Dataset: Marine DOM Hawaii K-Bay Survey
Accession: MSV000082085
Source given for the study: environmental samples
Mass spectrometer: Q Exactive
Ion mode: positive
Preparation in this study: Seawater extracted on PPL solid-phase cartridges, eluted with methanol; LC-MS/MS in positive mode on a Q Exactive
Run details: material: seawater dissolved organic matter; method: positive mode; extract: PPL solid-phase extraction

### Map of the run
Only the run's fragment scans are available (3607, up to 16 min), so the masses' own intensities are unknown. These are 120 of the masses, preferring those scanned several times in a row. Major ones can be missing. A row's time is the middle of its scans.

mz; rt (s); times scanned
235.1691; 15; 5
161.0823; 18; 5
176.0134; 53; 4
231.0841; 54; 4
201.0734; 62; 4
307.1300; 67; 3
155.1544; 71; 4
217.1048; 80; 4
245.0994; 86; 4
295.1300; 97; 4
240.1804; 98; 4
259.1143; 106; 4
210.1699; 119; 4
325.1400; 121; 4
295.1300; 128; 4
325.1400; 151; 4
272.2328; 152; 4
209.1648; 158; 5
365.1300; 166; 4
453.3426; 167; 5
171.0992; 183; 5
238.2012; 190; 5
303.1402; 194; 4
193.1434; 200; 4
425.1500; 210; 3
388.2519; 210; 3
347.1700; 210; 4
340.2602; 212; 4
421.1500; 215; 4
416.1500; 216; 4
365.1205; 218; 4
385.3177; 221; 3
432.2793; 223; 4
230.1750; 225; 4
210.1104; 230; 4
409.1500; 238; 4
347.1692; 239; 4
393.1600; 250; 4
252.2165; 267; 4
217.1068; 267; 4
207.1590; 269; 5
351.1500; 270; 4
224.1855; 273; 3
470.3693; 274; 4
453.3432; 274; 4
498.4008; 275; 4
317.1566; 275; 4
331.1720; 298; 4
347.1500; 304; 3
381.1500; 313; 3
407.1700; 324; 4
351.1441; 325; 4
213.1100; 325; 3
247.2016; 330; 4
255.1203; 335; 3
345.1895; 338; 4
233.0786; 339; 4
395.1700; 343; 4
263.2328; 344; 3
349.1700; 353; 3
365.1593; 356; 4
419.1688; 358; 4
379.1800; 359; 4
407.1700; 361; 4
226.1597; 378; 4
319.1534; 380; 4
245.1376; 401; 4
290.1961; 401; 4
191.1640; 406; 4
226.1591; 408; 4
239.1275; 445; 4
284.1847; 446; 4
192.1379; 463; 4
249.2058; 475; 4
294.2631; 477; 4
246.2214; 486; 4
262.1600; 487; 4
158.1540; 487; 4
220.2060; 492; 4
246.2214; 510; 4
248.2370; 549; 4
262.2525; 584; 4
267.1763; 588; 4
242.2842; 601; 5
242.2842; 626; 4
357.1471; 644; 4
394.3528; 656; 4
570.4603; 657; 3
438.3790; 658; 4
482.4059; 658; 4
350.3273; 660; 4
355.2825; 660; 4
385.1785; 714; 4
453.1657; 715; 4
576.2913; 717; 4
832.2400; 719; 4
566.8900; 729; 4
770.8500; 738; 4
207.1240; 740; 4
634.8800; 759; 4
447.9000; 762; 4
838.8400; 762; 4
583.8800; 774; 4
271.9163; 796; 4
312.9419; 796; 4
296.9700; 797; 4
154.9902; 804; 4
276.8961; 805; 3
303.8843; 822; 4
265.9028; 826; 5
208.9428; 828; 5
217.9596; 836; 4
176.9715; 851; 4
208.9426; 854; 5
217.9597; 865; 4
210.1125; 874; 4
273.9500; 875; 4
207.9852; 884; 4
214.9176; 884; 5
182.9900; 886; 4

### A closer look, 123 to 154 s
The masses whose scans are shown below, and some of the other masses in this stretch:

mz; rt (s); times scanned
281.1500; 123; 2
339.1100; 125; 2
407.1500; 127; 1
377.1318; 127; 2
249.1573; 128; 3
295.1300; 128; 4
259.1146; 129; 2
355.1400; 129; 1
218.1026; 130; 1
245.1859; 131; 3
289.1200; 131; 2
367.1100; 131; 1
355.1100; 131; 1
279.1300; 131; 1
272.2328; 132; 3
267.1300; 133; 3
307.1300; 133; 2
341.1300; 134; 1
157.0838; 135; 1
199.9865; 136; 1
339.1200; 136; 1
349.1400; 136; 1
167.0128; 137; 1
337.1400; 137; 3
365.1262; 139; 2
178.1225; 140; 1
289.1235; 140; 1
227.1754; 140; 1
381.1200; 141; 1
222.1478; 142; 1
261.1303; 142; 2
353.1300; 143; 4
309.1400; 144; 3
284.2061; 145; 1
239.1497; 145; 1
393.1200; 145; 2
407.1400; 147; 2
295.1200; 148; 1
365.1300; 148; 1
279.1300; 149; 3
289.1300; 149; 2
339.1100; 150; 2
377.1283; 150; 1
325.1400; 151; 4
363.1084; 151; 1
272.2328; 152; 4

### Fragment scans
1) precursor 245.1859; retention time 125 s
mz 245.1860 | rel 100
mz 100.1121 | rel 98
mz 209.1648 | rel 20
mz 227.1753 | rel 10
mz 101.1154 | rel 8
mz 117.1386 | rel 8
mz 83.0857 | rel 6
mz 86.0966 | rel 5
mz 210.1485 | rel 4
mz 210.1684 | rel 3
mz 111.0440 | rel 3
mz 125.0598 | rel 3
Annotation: C12H25N2O3+; most likely C12H24N2O3 as [M+H]+. No structure assigned.
Ranked candidates for C12H24N2O3 [M+H]+: 6-(6-aminohexylamino)-6-oxohexanoic acid, NCCCCCCNC(=O)CCCCC(=O)O (in silico), p=0.22; not listed, p=0.78
Peaks: m/z 83.0857 C6H11+; m/z 86.0966 C5H12N+; m/z 100.1121 C6H14N+; m/z 117.1386 C6H17N2+; m/z 209.1648 C12H21N2O+ (loss of 2 H2O); m/z 210.1485 C12H20NO2+ (loss of H2O + NH3); m/z 227.1753 C12H23N2O2+ (loss of H2O); m/z 245.1860 C12H25N2O3+ (precursor)

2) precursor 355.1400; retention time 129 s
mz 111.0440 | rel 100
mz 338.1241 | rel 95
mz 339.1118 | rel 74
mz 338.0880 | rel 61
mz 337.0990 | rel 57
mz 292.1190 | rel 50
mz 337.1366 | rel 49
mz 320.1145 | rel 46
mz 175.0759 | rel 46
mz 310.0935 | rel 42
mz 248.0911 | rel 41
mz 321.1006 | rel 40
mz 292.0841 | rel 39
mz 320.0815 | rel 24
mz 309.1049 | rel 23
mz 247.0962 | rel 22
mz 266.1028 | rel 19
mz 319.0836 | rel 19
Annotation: Mass differences fit C6H12O6 to 175.0759.

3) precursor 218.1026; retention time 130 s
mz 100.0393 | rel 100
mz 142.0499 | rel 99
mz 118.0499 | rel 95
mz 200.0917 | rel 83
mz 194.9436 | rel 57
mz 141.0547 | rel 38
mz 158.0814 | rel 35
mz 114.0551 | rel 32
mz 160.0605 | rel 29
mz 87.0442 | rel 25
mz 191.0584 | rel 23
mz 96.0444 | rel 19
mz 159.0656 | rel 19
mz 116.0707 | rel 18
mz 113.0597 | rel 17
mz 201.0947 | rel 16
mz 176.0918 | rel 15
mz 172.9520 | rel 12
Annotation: The ion is C9H16NO5+.
Peaks: m/z 87.0442 C4H7O2+; m/z 96.0444 C5H6NO+; m/z 100.0393 C4H6NO2+; m/z 113.0597 C6H9O2+; m/z 114.0551 C5H8NO2+; m/z 116.0707 C5H10NO2+; m/z 118.0499 C4H8NO3+; m/z 141.0547 C7H9O3+ (loss of C2H7NO2); m/z 142.0499 C6H8NO3+ (loss of C3H8O2); m/z 158.0814 C7H12NO3+ (loss of C2H4O2); m/z 159.0656 C7H11O4+ (loss of C2H5NO); m/z 160.0605 C6H10NO4+ (loss of C3H6O); m/z 176.0918 C7H14NO4+ (loss of C2H2O); m/z 200.0917 C9H14NO4+ (loss of H2O)

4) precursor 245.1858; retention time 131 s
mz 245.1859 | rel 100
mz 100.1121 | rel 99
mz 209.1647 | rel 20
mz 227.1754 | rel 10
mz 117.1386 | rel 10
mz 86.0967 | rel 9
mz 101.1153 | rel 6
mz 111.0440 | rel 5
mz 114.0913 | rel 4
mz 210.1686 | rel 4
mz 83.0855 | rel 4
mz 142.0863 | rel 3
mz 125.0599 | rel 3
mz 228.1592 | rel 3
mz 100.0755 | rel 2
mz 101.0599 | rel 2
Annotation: C12H25N2O3+; most likely C12H24N2O3 as [M+H]+. No structure assigned.
Ranked candidates for C12H24N2O3 [M+H]+: 6-(6-aminohexylamino)-6-oxohexanoic acid, NCCCCCCNC(=O)CCCCC(=O)O (in silico), p=0.22; not listed, p=0.78
Peaks: m/z 86.0967 C5H12N+; m/z 100.1121 C6H14N+; m/z 111.0440 C6H7O2+; m/z 117.1386 C6H17N2+; m/z 209.1647 C12H21N2O+ (loss of 2 H2O); m/z 227.1754 C12H23N2O2+ (loss of H2O); m/z 245.1859 C12H25N2O3+ (precursor)

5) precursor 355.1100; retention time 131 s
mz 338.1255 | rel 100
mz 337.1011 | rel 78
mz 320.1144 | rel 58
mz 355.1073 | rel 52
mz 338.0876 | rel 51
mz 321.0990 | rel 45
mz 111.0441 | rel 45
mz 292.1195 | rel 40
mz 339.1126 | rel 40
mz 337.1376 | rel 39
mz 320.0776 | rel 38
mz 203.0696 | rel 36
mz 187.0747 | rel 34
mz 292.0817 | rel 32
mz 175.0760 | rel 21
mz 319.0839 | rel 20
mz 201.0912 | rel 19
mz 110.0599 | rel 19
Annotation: Mass differences fit H2O to 337.1011.

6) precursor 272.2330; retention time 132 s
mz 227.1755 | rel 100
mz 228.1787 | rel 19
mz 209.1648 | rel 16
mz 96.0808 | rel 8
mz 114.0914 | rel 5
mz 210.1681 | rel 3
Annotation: Mass differences fit C2H7N to 227.1755. By mass alone: 96.0808 C6H10N+. Ranked ion formulas (unconfirmed): C14H30N3O2+ 0.46.

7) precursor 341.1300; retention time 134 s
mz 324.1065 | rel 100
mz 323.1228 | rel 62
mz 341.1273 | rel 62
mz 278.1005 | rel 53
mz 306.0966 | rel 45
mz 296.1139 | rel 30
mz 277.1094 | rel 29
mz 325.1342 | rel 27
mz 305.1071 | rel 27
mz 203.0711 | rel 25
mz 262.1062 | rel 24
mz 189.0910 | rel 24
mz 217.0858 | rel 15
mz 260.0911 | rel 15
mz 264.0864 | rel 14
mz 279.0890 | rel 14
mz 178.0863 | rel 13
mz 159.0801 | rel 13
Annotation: Reads as metal adduct ion.

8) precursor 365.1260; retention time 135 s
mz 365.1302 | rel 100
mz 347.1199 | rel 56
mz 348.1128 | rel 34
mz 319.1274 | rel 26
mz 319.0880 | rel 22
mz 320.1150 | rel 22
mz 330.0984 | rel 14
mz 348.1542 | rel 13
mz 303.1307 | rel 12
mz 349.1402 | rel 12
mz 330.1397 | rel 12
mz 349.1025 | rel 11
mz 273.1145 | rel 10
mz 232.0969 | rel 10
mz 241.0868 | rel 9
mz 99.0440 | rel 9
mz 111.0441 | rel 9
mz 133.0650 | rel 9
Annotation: Not annotated.

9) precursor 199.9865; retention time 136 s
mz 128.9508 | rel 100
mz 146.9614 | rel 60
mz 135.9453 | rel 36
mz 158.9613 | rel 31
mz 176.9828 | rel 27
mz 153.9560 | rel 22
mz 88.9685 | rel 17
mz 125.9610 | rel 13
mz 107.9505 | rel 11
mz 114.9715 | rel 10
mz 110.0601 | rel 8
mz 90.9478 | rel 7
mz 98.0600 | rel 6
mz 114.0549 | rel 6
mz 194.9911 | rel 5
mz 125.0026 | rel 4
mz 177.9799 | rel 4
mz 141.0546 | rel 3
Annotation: Reads as inorganic or metal-containing ion.

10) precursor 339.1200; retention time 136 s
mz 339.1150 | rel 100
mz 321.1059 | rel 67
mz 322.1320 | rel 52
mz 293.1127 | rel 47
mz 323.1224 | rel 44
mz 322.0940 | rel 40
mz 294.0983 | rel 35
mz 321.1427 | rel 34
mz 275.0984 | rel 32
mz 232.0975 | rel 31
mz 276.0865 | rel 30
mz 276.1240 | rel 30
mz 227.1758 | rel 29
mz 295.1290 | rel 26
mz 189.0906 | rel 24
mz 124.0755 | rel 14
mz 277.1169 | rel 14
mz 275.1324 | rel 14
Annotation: Mass differences fit NH3 to 322.0940, CO2 to 295.1290, CH3NO to 294.0983.

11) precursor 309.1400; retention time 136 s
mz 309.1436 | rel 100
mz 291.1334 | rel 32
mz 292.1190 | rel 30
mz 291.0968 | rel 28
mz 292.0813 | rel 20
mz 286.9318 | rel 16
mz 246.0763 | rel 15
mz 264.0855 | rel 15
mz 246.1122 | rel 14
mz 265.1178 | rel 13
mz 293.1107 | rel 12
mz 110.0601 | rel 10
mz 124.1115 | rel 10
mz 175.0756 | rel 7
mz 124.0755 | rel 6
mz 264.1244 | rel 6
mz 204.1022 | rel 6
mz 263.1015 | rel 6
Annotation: Likely calcium adduct ion: CaC12H29O4S+.

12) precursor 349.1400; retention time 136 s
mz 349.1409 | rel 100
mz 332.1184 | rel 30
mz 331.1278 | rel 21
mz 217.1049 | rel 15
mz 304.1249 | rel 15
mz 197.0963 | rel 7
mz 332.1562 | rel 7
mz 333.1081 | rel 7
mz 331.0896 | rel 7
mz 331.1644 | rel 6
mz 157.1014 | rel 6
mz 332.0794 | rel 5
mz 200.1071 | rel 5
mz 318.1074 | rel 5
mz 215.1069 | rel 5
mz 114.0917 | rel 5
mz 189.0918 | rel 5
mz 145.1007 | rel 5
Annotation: By mass alone: 157.1014 C12H13+, 145.1007 C11H13+, 114.0917 C6H12NO+.

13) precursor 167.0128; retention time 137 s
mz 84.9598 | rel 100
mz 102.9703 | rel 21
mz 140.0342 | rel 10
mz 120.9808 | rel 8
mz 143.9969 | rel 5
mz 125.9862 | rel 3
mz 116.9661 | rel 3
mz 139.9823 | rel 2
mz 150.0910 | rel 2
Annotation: Reads as inorganic or metal-containing ion.

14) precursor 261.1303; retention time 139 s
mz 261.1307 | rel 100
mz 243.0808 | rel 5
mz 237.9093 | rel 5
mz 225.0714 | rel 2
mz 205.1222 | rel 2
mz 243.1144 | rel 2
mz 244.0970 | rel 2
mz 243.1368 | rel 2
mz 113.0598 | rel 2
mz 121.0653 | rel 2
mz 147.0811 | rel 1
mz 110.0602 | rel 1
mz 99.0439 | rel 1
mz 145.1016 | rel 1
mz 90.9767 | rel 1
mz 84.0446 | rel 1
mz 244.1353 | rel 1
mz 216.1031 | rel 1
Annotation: By mass alone: 145.1016 C11H13+, 121.0653 C8H9O+.

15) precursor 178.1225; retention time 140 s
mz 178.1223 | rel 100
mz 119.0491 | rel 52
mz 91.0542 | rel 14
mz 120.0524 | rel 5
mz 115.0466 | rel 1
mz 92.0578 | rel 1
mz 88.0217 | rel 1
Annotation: The ion is C11H16NO+.
Peaks: m/z 91.0542 C7H7+ (loss of C4H9NO); m/z 119.0491 C8H7O+ (loss of C3H9N); m/z 178.1223 C11H16NO+ (precursor)

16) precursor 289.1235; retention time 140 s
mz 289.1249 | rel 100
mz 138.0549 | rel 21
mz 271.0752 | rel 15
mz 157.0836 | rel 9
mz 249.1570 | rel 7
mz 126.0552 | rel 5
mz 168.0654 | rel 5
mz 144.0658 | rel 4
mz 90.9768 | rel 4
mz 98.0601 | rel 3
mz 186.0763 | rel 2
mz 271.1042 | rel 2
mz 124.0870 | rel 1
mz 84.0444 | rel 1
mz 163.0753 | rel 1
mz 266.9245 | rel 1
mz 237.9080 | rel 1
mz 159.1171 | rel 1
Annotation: By mass alone: 144.0658 C6H10NO3+, 84.0444 C4H6NO+.

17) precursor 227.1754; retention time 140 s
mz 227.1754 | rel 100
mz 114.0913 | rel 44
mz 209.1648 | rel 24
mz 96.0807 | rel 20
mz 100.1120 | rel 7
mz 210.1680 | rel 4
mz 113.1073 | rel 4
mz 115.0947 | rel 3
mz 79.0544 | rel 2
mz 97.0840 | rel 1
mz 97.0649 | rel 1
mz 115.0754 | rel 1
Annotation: The ion is C12H23N2O2+.
Peaks: m/z 79.0544 C6H7+; m/z 96.0807 C6H10N+; m/z 100.1120 C6H14N+; m/z 113.1073 C6H13N2+; m/z 114.0913 C6H12NO+; m/z 209.1648 C12H21N2O+ (loss of H2O); m/z 227.1754 C12H23N2O2+ (precursor)

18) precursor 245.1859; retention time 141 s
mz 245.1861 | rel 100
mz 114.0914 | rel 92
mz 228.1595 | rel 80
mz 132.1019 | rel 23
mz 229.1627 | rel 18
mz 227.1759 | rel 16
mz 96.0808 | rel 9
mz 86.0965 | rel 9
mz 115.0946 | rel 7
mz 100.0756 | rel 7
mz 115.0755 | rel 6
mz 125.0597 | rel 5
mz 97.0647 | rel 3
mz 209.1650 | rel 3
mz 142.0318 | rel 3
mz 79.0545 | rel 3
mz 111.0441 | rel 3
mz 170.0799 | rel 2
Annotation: [M+H]+ of C12H24N2O3, probably N-(6-aminohexanoyl)-6-aminohexanoic acid, NCCCCCC(=O)NCCCCCC(=O)O.
Ranked candidates for C12H24N2O3 [M+H]+: N-(6-aminohexanoyl)-6-aminohexanoic acid, NCCCCCC(=O)NCCCCCC(=O)O, p=0.73; not listed, p=0.27
Peaks: m/z 86.0965 C5H12N+ from *CCCCCN; m/z 96.0808 C6H10N+; m/z 100.0756 C5H10NO+; m/z 114.0914 C6H12NO+ from *C(=O)CCCCCN; m/z 115.0755 C6H11O2+ from *CCCCCC(=O)O; m/z 125.0597 C7H9O2+; m/z 132.1019 C6H14NO2+ from *NCCCCCC(=O)O; m/z 227.1759 C12H23N2O2+ (loss of H2O); m/z 228.1595 C12H22NO3+ (loss of NH3); m/z 245.1861 C12H25N2O3+ (precursor)

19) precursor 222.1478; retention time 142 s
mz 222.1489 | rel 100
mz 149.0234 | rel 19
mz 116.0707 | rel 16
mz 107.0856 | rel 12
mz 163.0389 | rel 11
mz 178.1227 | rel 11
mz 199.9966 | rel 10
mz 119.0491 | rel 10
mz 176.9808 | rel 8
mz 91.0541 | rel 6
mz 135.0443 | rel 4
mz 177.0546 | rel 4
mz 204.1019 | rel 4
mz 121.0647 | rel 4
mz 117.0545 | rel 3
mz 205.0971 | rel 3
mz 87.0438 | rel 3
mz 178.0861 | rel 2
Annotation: The ion is C13H20NO2+. This scan alone may not settle the call.
Peaks: m/z 87.0438 C4H7O2+; m/z 91.0541 C7H7+; m/z 107.0856 C8H11+; m/z 116.0707 C5H10NO2+; m/z 119.0491 C8H7O+; m/z 121.0647 C8H9O+; m/z 135.0443 C8H7O2+ (loss of C5H13N); m/z 178.0861 C10H12NO2+ (loss of C3H8); m/z 178.1227 C11H16NO+ (loss of C2H4O); m/z 222.1489 C13H20NO2+ (precursor)

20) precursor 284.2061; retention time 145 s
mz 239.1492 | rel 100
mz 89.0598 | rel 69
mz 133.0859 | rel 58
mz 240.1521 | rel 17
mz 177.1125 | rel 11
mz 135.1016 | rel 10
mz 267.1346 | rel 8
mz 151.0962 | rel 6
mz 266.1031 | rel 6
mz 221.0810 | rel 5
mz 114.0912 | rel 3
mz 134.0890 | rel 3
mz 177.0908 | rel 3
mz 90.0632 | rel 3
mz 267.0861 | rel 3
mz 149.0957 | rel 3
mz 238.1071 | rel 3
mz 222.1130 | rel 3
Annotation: [M+NH4]+ of C12H26O6; best candidate, uncertain: 3,6,9,12,15-Pentaoxaheptadecan-1-ol, CCOCCOCCOCCOCCOCCO.
Ranked candidates for C12H26O6 [M+NH4]+: 3,6,9,12,15-Pentaoxaheptadecan-1-ol, CCOCCOCCOCCOCCOCCO, p=0.52; not listed, p=0.48
Peaks: m/z 89.0598 C4H9O2+; m/z 133.0859 C6H13O3+; m/z 135.1016 C6H15O3+; m/z 151.0962 C6H15O4+; m/z 239.1492 C10H23O6+ (loss of C2H7N)

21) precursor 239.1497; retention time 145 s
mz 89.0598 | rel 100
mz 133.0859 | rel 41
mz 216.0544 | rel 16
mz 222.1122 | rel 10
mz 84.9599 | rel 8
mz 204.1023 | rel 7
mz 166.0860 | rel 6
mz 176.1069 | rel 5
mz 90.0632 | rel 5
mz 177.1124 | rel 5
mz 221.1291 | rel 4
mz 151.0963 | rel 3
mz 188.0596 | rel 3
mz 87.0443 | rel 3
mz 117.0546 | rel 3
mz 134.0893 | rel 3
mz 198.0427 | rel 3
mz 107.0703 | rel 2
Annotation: [M+H]+ of C10H22O6, probably pentaethylene glycol, OCCOCCOCCOCCOCCO. This scan alone may not settle the call.
Ranked candidates for C10H22O6 [M+H]+: pentaethylene glycol, OCCOCCOCCOCCOCCO, p=0.81; not listed, p=0.19
Peaks: m/z 89.0598 C4H9O2+ from *CCOCCO; m/z 133.0859 C6H13O3+ from *CCOCCOCCO; m/z 177.1124 C8H17O4+ from *CCOCCOCCOCCO

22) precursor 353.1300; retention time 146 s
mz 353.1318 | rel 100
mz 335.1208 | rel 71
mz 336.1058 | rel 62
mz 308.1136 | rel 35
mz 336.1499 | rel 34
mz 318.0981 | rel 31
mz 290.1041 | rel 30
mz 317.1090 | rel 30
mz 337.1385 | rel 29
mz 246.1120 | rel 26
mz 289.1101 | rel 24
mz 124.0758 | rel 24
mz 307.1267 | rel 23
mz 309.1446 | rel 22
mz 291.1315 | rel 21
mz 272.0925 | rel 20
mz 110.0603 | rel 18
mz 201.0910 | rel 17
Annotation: Mass differences fit H2O to 335.1208, 2 H2O to 317.1090, CH2O2 to 307.1267.

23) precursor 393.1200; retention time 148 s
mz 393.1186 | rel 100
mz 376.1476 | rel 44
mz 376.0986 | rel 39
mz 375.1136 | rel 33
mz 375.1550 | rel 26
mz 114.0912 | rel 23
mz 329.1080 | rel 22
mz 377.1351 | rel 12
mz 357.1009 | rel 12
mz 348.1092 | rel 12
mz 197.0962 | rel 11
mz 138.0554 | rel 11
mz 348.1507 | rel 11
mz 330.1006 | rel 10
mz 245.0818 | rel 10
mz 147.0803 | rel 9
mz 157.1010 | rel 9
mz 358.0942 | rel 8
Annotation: Mass differences fit 2 H2O to 357.1009. By mass alone: 157.1010 C12H13+, 138.0554 C7H8NO2+.

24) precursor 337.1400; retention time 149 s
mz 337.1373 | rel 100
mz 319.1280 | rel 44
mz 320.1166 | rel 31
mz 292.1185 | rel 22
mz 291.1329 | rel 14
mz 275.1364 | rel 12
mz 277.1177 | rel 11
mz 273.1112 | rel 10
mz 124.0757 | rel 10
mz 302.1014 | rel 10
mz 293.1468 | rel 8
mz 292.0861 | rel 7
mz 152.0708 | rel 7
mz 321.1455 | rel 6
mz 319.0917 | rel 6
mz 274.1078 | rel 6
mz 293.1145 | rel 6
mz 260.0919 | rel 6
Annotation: Tentative composition C16H21N2O6+. This scan alone may not settle the call.
Peaks: m/z 124.0757 C7H10NO+; m/z 152.0708 C8H10NO2+; m/z 260.0919 C14H14NO4+ (loss of C2H7NO2); m/z 274.1078 C15H16NO4+ (loss of CH5NO2); m/z 277.1177 C14H17N2O4+ (loss of C2H4O2); m/z 291.1329 C15H19N2O4+ (loss of CH2O2); m/z 292.1185 C15H18NO5+ (loss of CH3NO); m/z 293.1145 C14H17N2O5+ (loss of C2H4O); m/z 302.1014 C16H16NO5+ (loss of H2O + NH3); m/z 319.1280 C16H19N2O5+ (loss of H2O); m/z 337.1373 C16H21N2O6+ (precursor)

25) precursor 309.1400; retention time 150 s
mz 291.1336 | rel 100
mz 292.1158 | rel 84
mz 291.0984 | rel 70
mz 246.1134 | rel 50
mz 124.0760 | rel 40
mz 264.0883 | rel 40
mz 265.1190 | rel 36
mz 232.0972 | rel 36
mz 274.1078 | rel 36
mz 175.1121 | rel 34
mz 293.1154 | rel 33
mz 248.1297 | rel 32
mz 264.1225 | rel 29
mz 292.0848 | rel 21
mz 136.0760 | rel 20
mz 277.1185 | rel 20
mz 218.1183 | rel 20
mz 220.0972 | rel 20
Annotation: Likely calcium adduct ion: CaC12H29O4S+.

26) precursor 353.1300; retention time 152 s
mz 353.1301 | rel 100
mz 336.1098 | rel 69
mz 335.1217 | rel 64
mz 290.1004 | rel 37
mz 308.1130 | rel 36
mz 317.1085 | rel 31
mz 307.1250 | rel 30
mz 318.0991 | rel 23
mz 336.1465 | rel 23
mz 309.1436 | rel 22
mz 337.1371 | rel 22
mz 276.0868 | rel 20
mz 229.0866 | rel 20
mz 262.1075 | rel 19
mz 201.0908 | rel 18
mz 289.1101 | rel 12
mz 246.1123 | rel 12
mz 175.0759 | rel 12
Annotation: Tentative composition C17H19F2N2O4+. This scan alone may not settle the call.
Peaks: m/z 201.0908 C13H13O2+; m/z 262.1075 C14H16NO4+ (loss of C3H3F2N); m/z 289.1101 C16H16FNO3+•; m/z 290.1004 C16H14F2NO2+ (loss of CH5NO2); m/z 307.1250 C16H17F2N2O2+ (loss of CH2O2); m/z 317.1085 C17H15F2N2O2+ (loss of 2 H2O); m/z 335.1217 C17H17F2N2O3+ (loss of H2O); m/z 353.1301 C17H19F2N2O4+ (precursor)

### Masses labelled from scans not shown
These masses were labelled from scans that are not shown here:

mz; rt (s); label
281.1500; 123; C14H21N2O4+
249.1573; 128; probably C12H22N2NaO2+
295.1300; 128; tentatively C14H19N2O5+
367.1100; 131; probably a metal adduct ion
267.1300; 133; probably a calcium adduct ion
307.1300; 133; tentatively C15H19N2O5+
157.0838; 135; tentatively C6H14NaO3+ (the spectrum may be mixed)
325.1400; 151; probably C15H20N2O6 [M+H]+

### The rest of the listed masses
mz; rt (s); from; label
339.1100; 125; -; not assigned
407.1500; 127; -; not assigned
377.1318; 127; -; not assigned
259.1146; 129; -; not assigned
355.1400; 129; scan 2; not assigned
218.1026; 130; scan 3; C9H16NO5+
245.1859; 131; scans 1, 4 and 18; likely N-(6-aminohexanoyl)-6-aminohexanoic acid, C12H24N2O3 [M+H]+, usually a lab contaminant
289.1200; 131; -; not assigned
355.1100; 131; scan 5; not assigned
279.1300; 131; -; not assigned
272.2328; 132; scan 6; not assigned
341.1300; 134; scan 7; probably a metal adduct ion
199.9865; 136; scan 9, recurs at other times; probably an inorganic or metal-containing ion (perhaps background, or a peak's tail)
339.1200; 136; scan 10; not assigned
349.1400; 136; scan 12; not assigned
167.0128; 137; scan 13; probably an inorganic or metal-containing ion
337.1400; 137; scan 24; tentatively C16H21N2O6+
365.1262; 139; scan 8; not assigned
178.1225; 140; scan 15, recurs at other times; C11H16NO+ (perhaps background, or a peak's tail)
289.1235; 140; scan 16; not assigned
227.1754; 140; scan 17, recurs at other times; C12H23N2O2+ (perhaps background, or a peak's tail)
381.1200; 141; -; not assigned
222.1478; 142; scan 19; probably C13H20NO2+
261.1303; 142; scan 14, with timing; probably [M+Na]+ of the molecule that gives 239.1497 (likely pentaethylene glycol), usually a lab contaminant
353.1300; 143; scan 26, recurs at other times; tentatively C17H19F2N2O4+ (perhaps background, or a peak's tail)
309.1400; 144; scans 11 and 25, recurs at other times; probably a calcium adduct ion (perhaps background, or a peak's tail)
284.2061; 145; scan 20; tentatively 3,6,9,12,15-Pentaoxaheptadecan-1-ol, C12H26O6 [M+NH4]+, usually a lab contaminant
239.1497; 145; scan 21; likely pentaethylene glycol, C10H22O6 [M+H]+, usually a lab contaminant
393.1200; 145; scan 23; not assigned
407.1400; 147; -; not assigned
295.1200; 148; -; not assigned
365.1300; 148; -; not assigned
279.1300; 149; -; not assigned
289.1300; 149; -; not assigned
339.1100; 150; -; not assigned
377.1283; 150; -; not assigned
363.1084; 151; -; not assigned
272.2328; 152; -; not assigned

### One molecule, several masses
- At 145 s, 2 masses probably come from one molecule, likely pentaethylene glycol (C10H22O6), usually a lab contaminant: 239.1497 [M+H]+ and 261.1303 [M+Na]+.